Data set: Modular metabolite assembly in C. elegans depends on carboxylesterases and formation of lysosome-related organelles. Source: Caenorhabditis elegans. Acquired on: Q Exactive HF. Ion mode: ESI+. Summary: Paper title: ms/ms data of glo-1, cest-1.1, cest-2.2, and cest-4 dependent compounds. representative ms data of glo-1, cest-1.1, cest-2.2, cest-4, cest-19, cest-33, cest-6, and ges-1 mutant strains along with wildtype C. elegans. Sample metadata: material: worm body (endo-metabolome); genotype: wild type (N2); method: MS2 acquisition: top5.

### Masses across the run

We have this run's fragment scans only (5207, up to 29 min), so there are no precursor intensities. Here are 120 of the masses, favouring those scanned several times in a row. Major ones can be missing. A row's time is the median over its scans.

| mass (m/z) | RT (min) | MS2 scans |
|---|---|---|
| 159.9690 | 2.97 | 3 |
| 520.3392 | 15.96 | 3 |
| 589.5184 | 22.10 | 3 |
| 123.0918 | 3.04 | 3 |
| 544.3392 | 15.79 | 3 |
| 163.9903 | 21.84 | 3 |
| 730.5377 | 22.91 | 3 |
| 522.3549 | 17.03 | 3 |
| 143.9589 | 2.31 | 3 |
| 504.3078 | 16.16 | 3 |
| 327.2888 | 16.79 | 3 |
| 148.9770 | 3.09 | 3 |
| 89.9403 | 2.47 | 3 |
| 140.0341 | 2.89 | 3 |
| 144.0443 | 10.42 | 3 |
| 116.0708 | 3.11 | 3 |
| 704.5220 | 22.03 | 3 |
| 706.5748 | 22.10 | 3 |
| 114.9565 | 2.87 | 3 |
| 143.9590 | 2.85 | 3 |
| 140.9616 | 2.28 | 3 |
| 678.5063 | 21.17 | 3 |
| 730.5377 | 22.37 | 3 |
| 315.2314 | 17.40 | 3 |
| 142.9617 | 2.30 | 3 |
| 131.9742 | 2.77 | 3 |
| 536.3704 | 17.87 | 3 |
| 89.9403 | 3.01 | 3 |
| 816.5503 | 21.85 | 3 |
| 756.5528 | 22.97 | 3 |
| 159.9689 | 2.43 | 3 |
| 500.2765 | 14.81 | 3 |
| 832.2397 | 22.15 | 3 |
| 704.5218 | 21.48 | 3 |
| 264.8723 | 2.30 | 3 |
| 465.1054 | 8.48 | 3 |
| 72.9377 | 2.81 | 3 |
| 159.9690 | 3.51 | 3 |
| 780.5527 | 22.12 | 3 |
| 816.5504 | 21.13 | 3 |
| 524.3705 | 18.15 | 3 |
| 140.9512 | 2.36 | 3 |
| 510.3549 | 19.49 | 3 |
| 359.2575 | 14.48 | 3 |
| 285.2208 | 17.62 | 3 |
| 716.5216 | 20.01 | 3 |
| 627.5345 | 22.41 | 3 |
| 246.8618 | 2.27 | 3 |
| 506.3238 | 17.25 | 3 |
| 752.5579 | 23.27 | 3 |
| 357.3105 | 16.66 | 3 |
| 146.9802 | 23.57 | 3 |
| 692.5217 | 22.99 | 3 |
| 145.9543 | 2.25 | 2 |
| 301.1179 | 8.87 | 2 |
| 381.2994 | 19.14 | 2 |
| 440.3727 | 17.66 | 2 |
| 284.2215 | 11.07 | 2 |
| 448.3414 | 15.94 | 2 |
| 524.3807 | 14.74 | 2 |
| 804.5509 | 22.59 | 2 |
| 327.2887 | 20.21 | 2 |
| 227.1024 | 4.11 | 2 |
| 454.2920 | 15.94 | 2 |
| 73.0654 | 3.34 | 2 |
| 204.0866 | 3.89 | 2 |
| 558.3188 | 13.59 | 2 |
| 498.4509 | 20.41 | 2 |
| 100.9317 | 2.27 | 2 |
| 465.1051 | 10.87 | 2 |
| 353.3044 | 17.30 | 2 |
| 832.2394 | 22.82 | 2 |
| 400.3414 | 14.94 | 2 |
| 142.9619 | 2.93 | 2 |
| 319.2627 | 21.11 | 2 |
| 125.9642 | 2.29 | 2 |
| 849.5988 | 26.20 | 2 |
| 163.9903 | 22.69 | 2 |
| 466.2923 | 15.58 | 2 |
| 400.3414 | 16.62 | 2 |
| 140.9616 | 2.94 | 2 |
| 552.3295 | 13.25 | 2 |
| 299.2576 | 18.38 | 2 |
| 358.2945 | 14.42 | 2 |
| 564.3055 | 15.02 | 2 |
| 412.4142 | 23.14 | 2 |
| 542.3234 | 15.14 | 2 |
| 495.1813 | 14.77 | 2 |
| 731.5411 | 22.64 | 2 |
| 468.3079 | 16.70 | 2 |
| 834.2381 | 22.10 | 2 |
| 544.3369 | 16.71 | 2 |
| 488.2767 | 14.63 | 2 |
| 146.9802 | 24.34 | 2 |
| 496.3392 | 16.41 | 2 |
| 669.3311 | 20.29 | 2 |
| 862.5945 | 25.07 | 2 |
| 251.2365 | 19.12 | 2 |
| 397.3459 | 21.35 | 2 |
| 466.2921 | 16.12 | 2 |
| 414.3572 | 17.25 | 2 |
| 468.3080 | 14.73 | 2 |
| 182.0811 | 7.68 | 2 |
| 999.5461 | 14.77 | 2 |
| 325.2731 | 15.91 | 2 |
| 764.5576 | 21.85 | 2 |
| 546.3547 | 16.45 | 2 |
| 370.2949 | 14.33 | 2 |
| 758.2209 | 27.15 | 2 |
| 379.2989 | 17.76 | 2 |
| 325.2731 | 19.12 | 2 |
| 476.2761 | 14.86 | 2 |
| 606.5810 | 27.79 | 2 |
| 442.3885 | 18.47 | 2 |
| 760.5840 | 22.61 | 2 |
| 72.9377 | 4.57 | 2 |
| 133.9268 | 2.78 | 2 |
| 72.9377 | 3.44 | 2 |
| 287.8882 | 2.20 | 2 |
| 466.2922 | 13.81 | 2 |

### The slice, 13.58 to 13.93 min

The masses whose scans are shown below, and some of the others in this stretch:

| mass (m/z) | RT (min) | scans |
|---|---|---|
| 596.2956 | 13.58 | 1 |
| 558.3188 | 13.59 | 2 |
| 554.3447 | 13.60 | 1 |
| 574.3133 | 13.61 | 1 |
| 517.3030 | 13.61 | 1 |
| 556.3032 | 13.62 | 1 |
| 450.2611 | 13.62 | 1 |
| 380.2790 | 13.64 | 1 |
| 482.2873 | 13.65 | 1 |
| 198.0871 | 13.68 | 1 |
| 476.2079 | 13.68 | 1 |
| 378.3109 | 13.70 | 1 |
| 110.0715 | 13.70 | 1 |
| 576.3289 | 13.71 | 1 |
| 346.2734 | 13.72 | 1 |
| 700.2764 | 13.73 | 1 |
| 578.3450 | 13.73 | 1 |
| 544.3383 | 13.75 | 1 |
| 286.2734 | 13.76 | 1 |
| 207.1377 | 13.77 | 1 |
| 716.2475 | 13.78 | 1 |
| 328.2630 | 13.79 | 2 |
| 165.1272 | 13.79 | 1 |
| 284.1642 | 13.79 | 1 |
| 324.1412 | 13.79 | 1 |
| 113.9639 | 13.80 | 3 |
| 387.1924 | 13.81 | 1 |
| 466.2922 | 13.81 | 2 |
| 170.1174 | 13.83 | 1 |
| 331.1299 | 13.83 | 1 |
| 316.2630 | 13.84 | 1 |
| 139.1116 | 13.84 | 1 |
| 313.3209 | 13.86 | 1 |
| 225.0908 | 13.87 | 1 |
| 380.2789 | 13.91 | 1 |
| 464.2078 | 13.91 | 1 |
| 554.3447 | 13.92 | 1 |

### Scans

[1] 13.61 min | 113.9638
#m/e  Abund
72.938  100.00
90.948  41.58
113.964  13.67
Reads as iron adduct ion (FeC2H4NO+). (p = 0.96)

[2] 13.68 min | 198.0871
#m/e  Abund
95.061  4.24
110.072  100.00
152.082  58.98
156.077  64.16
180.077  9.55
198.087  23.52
N-Acetylhistidine, C8H11N3O3, [M+H]+, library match (level 2). SMILES CC(=O)NC(Cc1cnc[nH]1)C(=O)O. Compound class: Carboxylic acids and derivatives.
Peak assignments:
  m/z 198.087 precursor
  m/z 180.077 C8H10N3O2+ loss of H2O
  m/z 156.077 C6H10N3O2+ loss of C2H2O
  m/z 152.082 C7H10N3O+ loss of CH2O2
  m/z 110.072 C5H8N3+ histidine immonium
  m/z 95.061 C5H7N2+ loss of C3H5NO3

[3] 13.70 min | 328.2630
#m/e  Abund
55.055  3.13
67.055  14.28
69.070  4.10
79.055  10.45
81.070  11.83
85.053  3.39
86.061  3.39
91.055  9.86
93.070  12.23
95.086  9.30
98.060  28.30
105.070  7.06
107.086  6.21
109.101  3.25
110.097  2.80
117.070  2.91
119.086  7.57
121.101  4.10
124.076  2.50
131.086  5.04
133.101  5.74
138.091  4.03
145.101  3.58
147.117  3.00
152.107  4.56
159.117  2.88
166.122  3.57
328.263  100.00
Tentative composition C22H34NO+. (p = 0.78).
Peak assignments:
  m/z 328.263 precursor
  m/z 166.122 C10H16NO+ loss of C12H18
  m/z 159.117 C12H15+ loss of C10H19NO
  m/z 152.107 C9H14NO+ loss of C13H20
  m/z 147.117 C11H15+ loss of C11H19NO
  m/z 145.101 C11H13+ loss of C11H21NO
  m/z 138.091 C8H12NO+ loss of C14H22
  m/z 133.101 C10H13+ loss of C12H21NO
  m/z 131.086 C10H11+ loss of C12H23NO
  m/z 124.076 C7H10NO+
  m/z 121.101 C9H13+
  m/z 119.086 C9H11+
  m/z 117.070 C9H9+
  m/z 110.097 C7H12N+
  m/z 109.101 C8H13+
  m/z 107.086 C8H11+
  m/z 105.070 C8H9+
  m/z 98.060 C5H8NO+
  m/z 95.086 C7H11+
  m/z 93.070 C7H9+
  m/z 91.055 C7H7+
  m/z 86.061 C4H8NO+
  m/z 81.070 C6H9+
  m/z 79.055 C6H7+
  m/z 69.070 C5H9+
  m/z 67.055 C5H7+
  m/z 55.055 C4H7+

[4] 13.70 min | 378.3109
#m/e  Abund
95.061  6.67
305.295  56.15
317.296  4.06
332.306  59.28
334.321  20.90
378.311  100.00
C22H40N3O2+; most likely C22H39N3O2 as [M+H]+. No structure assigned.

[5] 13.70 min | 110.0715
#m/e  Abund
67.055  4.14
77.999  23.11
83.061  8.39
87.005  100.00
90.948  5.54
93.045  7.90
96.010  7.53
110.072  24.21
Composition C5H8N3+; not identified further. May be an in-source fragment. Some main peaks are unassigned, so the spectrum may be mixed.

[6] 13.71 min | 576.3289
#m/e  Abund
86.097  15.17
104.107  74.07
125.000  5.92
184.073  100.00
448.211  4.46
C28H51NO9P+; most likely C28H50NO9P as [M+H]+. No structure assigned. (p = 0.97). Class: Glycerophospholipids.
Peak assignments:
  m/z 448.211 C20H35NO8P+ loss of C8H16O
  m/z 184.073 C5H15NO4P+
  m/z 125.000 C2H6O4P+
  m/z 104.107 C5H14NO+
  m/z 86.097 C5H12N+

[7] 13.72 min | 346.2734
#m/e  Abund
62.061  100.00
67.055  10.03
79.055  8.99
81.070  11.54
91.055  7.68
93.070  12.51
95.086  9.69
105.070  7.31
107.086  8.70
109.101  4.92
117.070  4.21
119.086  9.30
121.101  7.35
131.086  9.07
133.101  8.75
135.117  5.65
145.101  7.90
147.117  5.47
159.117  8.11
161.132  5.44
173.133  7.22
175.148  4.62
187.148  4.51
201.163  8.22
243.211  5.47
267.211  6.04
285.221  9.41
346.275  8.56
N-acylethanolamine; NAE 20:5; C22H35NO2; [M+H]+. The chain is known only by its carbons and double bonds.
Peak assignments:
  m/z 346.275 precursor
  m/z 285.221 C20H29O+ loss of C2H7NO
  m/z 267.211 C20H27+
  m/z 187.148 C14H19+ loss of C8H17NO2
  m/z 175.148 C13H19+ loss of C9H17NO2
  m/z 173.133 C13H17+ loss of C9H19NO2
  m/z 161.132 C12H17+ loss of C10H19NO2
  m/z 159.117 C12H15+ loss of C10H21NO2
  m/z 147.117 C11H15+ loss of C11H21NO2
  m/z 145.101 C11H13+
  m/z 135.117 C10H15+
  m/z 133.101 C10H13+
  m/z 131.086 C10H11+
  m/z 121.101 C9H13+
  m/z 119.086 C9H11+
  m/z 117.070 C9H9+
  m/z 109.101 C8H13+
  m/z 107.086 C8H11+
  m/z 105.070 C8H9+
  m/z 95.086 C7H11+
  m/z 93.070 C7H9+
  m/z 91.055 C7H7+
  m/z 81.070 C6H9+
  m/z 79.055 C6H7+
  m/z 67.055 C5H7+
  m/z 62.061 C2H8NO+

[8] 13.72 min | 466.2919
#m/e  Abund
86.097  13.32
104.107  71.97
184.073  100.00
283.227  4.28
Level 3: LPC 14:1 | C22H44NO7P | [M+H]+. Double-bond position and branching are not determined.
Peak assignments:
  m/z 283.227 C17H31O3+ loss of C5H14NO4P
  m/z 184.073 C5H15NO4P+
  m/z 104.107 C5H14NO+
  m/z 86.097 C5H12N+

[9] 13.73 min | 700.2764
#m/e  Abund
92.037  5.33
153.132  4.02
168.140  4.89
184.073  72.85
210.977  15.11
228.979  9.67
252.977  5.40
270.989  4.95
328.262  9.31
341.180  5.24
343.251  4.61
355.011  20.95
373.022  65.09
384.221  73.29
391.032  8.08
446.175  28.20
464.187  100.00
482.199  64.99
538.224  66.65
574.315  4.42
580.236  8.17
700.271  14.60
Unassigned.

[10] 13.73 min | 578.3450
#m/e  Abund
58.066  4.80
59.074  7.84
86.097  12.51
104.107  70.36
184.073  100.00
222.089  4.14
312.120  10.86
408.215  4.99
Likely the lipid PC 20:2;O (C28H52NO9P, [M+H]+). (p = 0.82).
Peak assignments:
  m/z 408.215 C18H35NO7P+ loss of C10H18O2
  m/z 184.073 C5H15NO4P+
  m/z 104.107 C5H14NO+
  m/z 86.097 C5H12N+
  m/z 58.066 C3H8N+

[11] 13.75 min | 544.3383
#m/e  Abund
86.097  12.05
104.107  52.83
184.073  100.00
lysophosphatidylcholine; LPC 20:4; C28H50NO7P; [M+H]+.
Peak assignments:
  m/z 184.073 C5H15NO4P+
  m/z 104.107 C5H14NO+
  m/z 86.097 C5H12N+

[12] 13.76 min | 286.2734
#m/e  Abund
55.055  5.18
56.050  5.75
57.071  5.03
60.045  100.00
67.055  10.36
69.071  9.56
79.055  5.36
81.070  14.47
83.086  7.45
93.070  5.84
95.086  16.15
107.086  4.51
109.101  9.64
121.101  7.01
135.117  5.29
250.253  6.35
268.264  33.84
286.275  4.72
Composition C17H36NO2+; not identified further. (p = 1.00).
Peak assignments:
  m/z 286.275 precursor
  m/z 268.264 C17H34NO+ loss of H2O
  m/z 250.253 C17H32N+ loss of 2 H2O
  m/z 135.117 C10H15+
  m/z 121.101 C9H13+
  m/z 109.101 C8H13+
  m/z 107.086 C8H11+
  m/z 95.086 C7H11+
  m/z 93.070 C7H9+
  m/z 83.086 C6H11+
  m/z 81.070 C6H9+
  m/z 79.055 C6H7+
  m/z 69.071 C5H9+
  m/z 67.055 C5H7+
  m/z 60.045 C2H6NO+
  m/z 57.071 C4H9+
  m/z 56.050 C3H6N+
  m/z 55.055 C4H7+

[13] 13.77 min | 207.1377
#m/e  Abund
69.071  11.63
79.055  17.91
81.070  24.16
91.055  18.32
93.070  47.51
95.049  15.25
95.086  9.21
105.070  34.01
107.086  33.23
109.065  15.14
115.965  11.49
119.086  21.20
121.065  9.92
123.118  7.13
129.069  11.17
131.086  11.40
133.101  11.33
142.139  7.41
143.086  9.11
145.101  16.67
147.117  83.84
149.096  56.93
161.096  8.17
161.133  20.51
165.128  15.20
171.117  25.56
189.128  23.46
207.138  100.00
Composition C13H19O2+; not identified further. (p = 1.00).
Peak assignments:
  m/z 207.138 precursor
  m/z 189.128 C13H17O+ loss of H2O
  m/z 171.117 C13H15+ loss of 2 H2O
  m/z 165.128 C11H17O+ loss of C2H2O
  m/z 161.133 C12H17+ loss of CH2O2
  m/z 161.096 C11H13O+ loss of C2H6O
  m/z 149.096 C10H13O+ loss of C3H6O
  m/z 147.117 C11H15+ loss of C2H4O2
  m/z 145.101 C11H13+ loss of C2H6O2
  m/z 143.086 C11H11+
  m/z 133.101 C10H13+ loss of C3H6O2
  m/z 131.086 C10H11+ loss of C3H8O2
  m/z 129.069 C10H9+
  m/z 123.118 C9H15+ loss of C4H4O2
  m/z 121.065 C8H9O+ loss of C5H10O
  m/z 119.086 C9H11+ loss of C4H8O2
  m/z 109.065 C7H9O+ loss of C6H10O
  m/z 107.086 C8H11+ loss of C5H8O2
  m/z 105.070 C8H9+ loss of C5H10O2
  m/z 95.086 C7H11+ loss of C6H8O2
  m/z 95.049 C6H7O+ loss of C7H12O
  m/z 93.070 C7H9+ loss of C6H10O2
  m/z 91.055 C7H7+ loss of C6H12O2
  m/z 81.070 C6H9+ loss of C7H10O2
  m/z 79.055 C6H7+ loss of C7H12O2
  m/z 69.071 C5H9+ loss of C8H10O2

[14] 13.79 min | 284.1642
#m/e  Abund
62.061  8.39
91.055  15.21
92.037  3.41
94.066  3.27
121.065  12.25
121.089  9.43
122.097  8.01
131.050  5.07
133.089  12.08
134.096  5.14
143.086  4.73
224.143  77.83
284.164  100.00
Composition C18H22NO2+; not identified further. (p = 0.99). Class: Carboxylic acids and derivatives.
Peak assignments:
  m/z 284.164 precursor
  m/z 224.143 C16H18N+ loss of C2H4O2
  m/z 143.086 C11H11+ loss of C7H11NO2
  m/z 134.096 C9H12N+ loss of C9H10O2
  m/z 131.050 C9H7O+ loss of C9H15NO
  m/z 122.097 C8H12N+ loss of C10H10O2
  m/z 121.089 C8H11N+•
  m/z 121.065 C8H9O+ loss of C10H13NO
  m/z 94.066 C6H8N+ loss of C12H14O2
  m/z 91.055 C7H7+ loss of C11H15NO2
  m/z 62.061 C2H8NO+

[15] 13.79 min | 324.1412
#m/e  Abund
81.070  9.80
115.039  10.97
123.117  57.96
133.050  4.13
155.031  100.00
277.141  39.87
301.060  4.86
C14H23NNaO6+; most likely C14H23NO6 as [M+Na]+. No structure assigned. (p = 0.96). Class: Fatty Acyls.
Peak assignments:
  m/z 155.031 C5H8NaO4+ loss of C9H15NO2
  m/z 133.050 C5H9O4+ loss of C9H14NNaO2
  m/z 123.117 C9H15+
  m/z 115.039 C5H7O3+
  m/z 81.070 C6H9+

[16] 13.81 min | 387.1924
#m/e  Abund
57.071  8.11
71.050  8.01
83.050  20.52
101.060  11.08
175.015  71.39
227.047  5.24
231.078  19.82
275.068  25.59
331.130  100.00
Tentative composition C21H27N2O5+. (p = 0.75).
Peak assignments:
  m/z 331.130 C17H19N2O5+ loss of C4H8
  m/z 275.068 C13H11N2O5+ loss of C8H16
  m/z 231.078 C12H11N2O3+ loss of C9H16O2
  m/z 227.047 C12H7N2O3+ loss of C9H20O2
  m/z 101.060 C5H9O2+
  m/z 83.050 C5H7O+
  m/z 71.050 C4H7O+
  m/z 57.071 C4H9+

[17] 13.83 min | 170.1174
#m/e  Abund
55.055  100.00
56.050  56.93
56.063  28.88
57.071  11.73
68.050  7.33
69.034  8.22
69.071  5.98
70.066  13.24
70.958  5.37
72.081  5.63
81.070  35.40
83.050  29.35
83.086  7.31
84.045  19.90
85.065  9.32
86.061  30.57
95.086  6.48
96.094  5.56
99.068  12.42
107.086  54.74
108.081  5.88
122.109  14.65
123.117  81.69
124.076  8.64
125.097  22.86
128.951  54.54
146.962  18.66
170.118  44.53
C9H16NO2+; most likely C9H15NO2 as [M+H]+. No structure assigned. (p = 0.79).
Peak assignments:
  m/z 170.118 precursor
  m/z 125.097 C8H13O+ loss of CH3NO
  m/z 124.076 C7H10NO+ loss of C2H6O
  m/z 108.081 C7H10N+ loss of C2H6O2
  m/z 107.086 C8H11+ loss of CH5NO2
  m/z 95.086 C7H11+ loss of C2H5NO2
  m/z 86.061 C4H8NO+ loss of C5H8O
  m/z 85.065 C5H9O+ loss of C4H7NO
  m/z 84.045 C4H6NO+ loss of C5H10O
  m/z 83.086 C6H11+ loss of C3H5NO2
  m/z 83.050 C5H7O+ loss of C4H9NO
  m/z 81.070 C6H9+ loss of C3H7NO2
  m/z 72.081 C4H10N+ loss of C5H6O2
  m/z 70.066 C4H8N+ loss of C5H8O2
  m/z 69.071 C5H9+ loss of C4H7NO2
  m/z 69.034 C4H5O+ loss of C5H11NO
  m/z 68.050 C4H6N+ loss of C5H10O2
  m/z 57.071 C4H9+ loss of C5H7NO2
  m/z 56.050 C3H6N+ loss of C6H10O2
  m/z 55.055 C4H7+ loss of C5H9NO2
Candidates for C9H15NO2 [M+H]+, with the chance of each:
  CC(C)=CCCC(C)=C[N+](=O)[O-] (in silico) (0.11)
  not listed (0.89)

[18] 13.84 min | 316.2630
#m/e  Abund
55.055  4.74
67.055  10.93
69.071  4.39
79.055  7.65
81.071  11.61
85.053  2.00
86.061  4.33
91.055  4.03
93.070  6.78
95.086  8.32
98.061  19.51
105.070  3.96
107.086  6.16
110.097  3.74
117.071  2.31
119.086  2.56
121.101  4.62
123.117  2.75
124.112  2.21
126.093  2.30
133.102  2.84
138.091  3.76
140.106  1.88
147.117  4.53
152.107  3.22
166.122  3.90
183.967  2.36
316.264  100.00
Composition C21H34NO+; not identified further. (p = 0.96).
Peak assignments:
  m/z 316.264 precursor
  m/z 166.122 C10H16NO+ loss of C11H18
  m/z 152.107 C9H14NO+ loss of C12H20
  m/z 147.117 C11H15+ loss of C10H19NO
  m/z 138.091 C8H12NO+ loss of C13H22
  m/z 133.102 C10H13+ loss of C11H21NO
  m/z 126.093 C7H12NO+ loss of C14H22
  m/z 124.112 C8H14N+ loss of C13H20O
  m/z 123.117 C9H15+ loss of C12H19NO
  m/z 121.101 C9H13+ loss of C12H21NO
  m/z 119.086 C9H11+ loss of C12H23NO
  m/z 117.071 C9H9+ loss of C12H25NO
  m/z 110.097 C7H12N+
  m/z 107.086 C8H11+
  m/z 105.070 C8H9+
  m/z 98.061 C5H8NO+
  m/z 95.086 C7H11+
  m/z 93.070 C7H9+
  m/z 91.055 C7H7+
  m/z 86.061 C4H8NO+
  m/z 81.071 C6H9+
  m/z 79.055 C6H7+
  m/z 69.071 C5H9+
  m/z 67.055 C5H7+
  m/z 55.055 C4H7+

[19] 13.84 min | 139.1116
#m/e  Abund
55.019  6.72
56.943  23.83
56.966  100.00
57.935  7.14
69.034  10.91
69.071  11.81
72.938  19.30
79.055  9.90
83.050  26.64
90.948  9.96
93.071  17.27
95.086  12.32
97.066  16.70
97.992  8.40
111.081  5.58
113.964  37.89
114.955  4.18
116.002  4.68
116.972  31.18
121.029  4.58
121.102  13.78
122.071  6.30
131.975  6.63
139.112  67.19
Composition C9H15O+; not identified further. Some main peaks are unassigned, so the spectrum may be mixed.

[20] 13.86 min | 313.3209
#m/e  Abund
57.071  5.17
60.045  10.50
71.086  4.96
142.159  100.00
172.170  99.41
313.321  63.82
C19H41N2O+; most likely C19H40N2O as [M+H]+. No structure assigned. (p = 1.00).
Peak assignments:
  m/z 313.321 precursor
  m/z 172.170 C10H22NO+ loss of C9H19N
  m/z 142.159 C9H20N+ loss of C10H21NO
  m/z 71.086 C5H11+
  m/z 60.045 C2H6NO+
  m/z 57.071 C4H9+
Candidates for C19H40N2O [M+H]+, with the chance of each:
  CCCCCCCCNCCC(=O)NCCCCCCCC (in silico) (0.10)
  not listed (0.90)

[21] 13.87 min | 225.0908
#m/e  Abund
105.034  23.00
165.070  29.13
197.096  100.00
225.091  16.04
Tentatively methyl 2-hydroxy-2,2-diphenylacetate, COC(=O)C(O)(c1ccccc1)c1ccccc1 (C15H14O3, [M+H-H2O]+). (p = 0.69).
Peak assignments:
  m/z 225.091 precursor
  m/z 197.096 C14H13O+ loss of CO
  m/z 165.070 C13H9+ loss of C2H4O2
  m/z 105.034 C7H5O+ loss of C8H8O
Candidates for C15H14O3 [M+H-H2O]+, with the chance of each:
  methyl 2-hydroxy-2,2-diphenylacetate, COC(=O)C(O)(c1ccccc1)c1ccccc1 (0.69)
  not listed (0.31)

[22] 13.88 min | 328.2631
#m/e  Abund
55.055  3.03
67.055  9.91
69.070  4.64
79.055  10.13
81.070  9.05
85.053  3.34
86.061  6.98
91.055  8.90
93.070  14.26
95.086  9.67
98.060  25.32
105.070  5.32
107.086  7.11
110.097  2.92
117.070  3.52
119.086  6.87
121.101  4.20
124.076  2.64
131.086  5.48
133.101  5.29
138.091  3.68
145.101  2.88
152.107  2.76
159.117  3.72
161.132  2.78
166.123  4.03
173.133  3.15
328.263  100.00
Comes out with scan 7, and together they fit one molecule, C22H35NO2, as [M+H]+ there and [M+H-H2O]+ here. The ion is then C22H34NO+.
Peak assignments:
  m/z 328.263 precursor
  m/z 173.133 C13H17+ loss of C9H17NO
  m/z 166.123 C10H16NO+ loss of C12H18
  m/z 161.132 C12H17+ loss of C10H17NO
  m/z 159.117 C12H15+ loss of C10H19NO
  m/z 152.107 C9H14NO+ loss of C13H20
  m/z 145.101 C11H13+ loss of C11H21NO
  m/z 138.091 C8H12NO+ loss of C14H22
  m/z 133.101 C10H13+ loss of C12H21NO
  m/z 131.086 C10H11+ loss of C12H23NO
  m/z 124.076 C7H10NO+
  m/z 121.101 C9H13+
  m/z 119.086 C9H11+
  m/z 117.070 C9H9+
  m/z 110.097 C7H12N+
  m/z 107.086 C8H11+
  m/z 105.070 C8H9+
  m/z 98.060 C5H8NO+
  m/z 95.086 C7H11+
  m/z 93.070 C7H9+
  m/z 91.055 C7H7+
  m/z 86.061 C4H8NO+
  m/z 81.070 C6H9+
  m/z 79.055 C6H7+
  m/z 69.070 C5H9+
  m/z 67.055 C5H7+
  m/z 55.055 C4H7+

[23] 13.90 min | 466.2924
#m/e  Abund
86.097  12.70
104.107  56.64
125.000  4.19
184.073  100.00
lysophosphatidylcholine; LPC 14:1; C22H44NO7P; [M+H]+.
Peak assignments:
  m/z 184.073 C5H15NO4P+
  m/z 125.000 C2H6O4P+
  m/z 104.107 C5H14NO+
  m/z 86.097 C5H12N+

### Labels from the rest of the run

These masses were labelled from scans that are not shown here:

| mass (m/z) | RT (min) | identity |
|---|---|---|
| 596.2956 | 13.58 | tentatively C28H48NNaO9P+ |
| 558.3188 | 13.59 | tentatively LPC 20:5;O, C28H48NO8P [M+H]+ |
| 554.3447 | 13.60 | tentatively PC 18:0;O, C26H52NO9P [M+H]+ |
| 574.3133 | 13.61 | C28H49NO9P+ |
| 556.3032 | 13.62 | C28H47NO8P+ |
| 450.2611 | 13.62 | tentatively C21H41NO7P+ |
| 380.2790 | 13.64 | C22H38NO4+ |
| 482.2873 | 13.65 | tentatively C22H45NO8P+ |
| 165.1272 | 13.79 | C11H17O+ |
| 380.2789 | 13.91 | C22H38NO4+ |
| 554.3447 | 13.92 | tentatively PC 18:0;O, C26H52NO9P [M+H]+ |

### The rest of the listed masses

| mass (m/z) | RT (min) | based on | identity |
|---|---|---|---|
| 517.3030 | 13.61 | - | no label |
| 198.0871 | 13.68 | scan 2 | putatively N-Acetylhistidine, C8H11N3O3 [M+H]+ |
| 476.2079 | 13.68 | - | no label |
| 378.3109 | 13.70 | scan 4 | probably C22H39N3O2 [M+H]+ |
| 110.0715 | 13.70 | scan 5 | probably C5H8N3+ (the spectrum may be mixed) |
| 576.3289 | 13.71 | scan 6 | probably C28H50NO9P [M+H]+ |
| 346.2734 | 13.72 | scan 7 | NAE 20:5, C22H35NO2 [M+H]+ |
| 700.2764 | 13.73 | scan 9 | no label |
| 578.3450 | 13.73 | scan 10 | likely PC 20:2;O, C28H52NO9P [M+H]+ |
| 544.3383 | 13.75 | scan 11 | LPC 20:4, C28H50NO7P [M+H]+ |
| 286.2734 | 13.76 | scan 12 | C17H36NO2+ |
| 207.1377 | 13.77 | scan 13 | C13H19O2+ |
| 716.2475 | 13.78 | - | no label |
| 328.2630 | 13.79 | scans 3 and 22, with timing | probably [M+H-H2O]+ of the molecule that gives 346.2734 (NAE 20:5) |
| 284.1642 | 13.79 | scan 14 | C18H22NO2+ |
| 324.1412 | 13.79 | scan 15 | probably C14H23NO6 [M+Na]+ |
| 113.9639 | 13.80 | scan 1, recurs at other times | probably an iron adduct ion (perhaps background, or a peak's tail) |
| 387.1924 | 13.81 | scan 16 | tentatively C21H27N2O5+ |
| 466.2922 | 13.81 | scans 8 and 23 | LPC 14:1, C22H44NO7P [M+H]+ |
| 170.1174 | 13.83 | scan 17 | probably C9H15NO2 [M+H]+ |
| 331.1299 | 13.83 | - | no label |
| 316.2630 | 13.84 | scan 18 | C21H34NO+ |
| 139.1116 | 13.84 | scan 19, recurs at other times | probably C9H15O+ (the spectrum may be mixed) (perhaps background, or a peak's tail) |
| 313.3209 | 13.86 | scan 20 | probably C19H40N2O [M+H]+ |
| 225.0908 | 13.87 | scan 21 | tentatively methyl 2-hydroxy-2,2-diphenylacetate, C15H14O3 [M+H-H2O]+ |
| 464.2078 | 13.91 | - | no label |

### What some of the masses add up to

- At 13.72 min, 2 masses probably come from one molecule, NAE 20:5 (C22H35NO2): 346.2734 [M+H]+ and 328.2630 [M+H-H2O]+.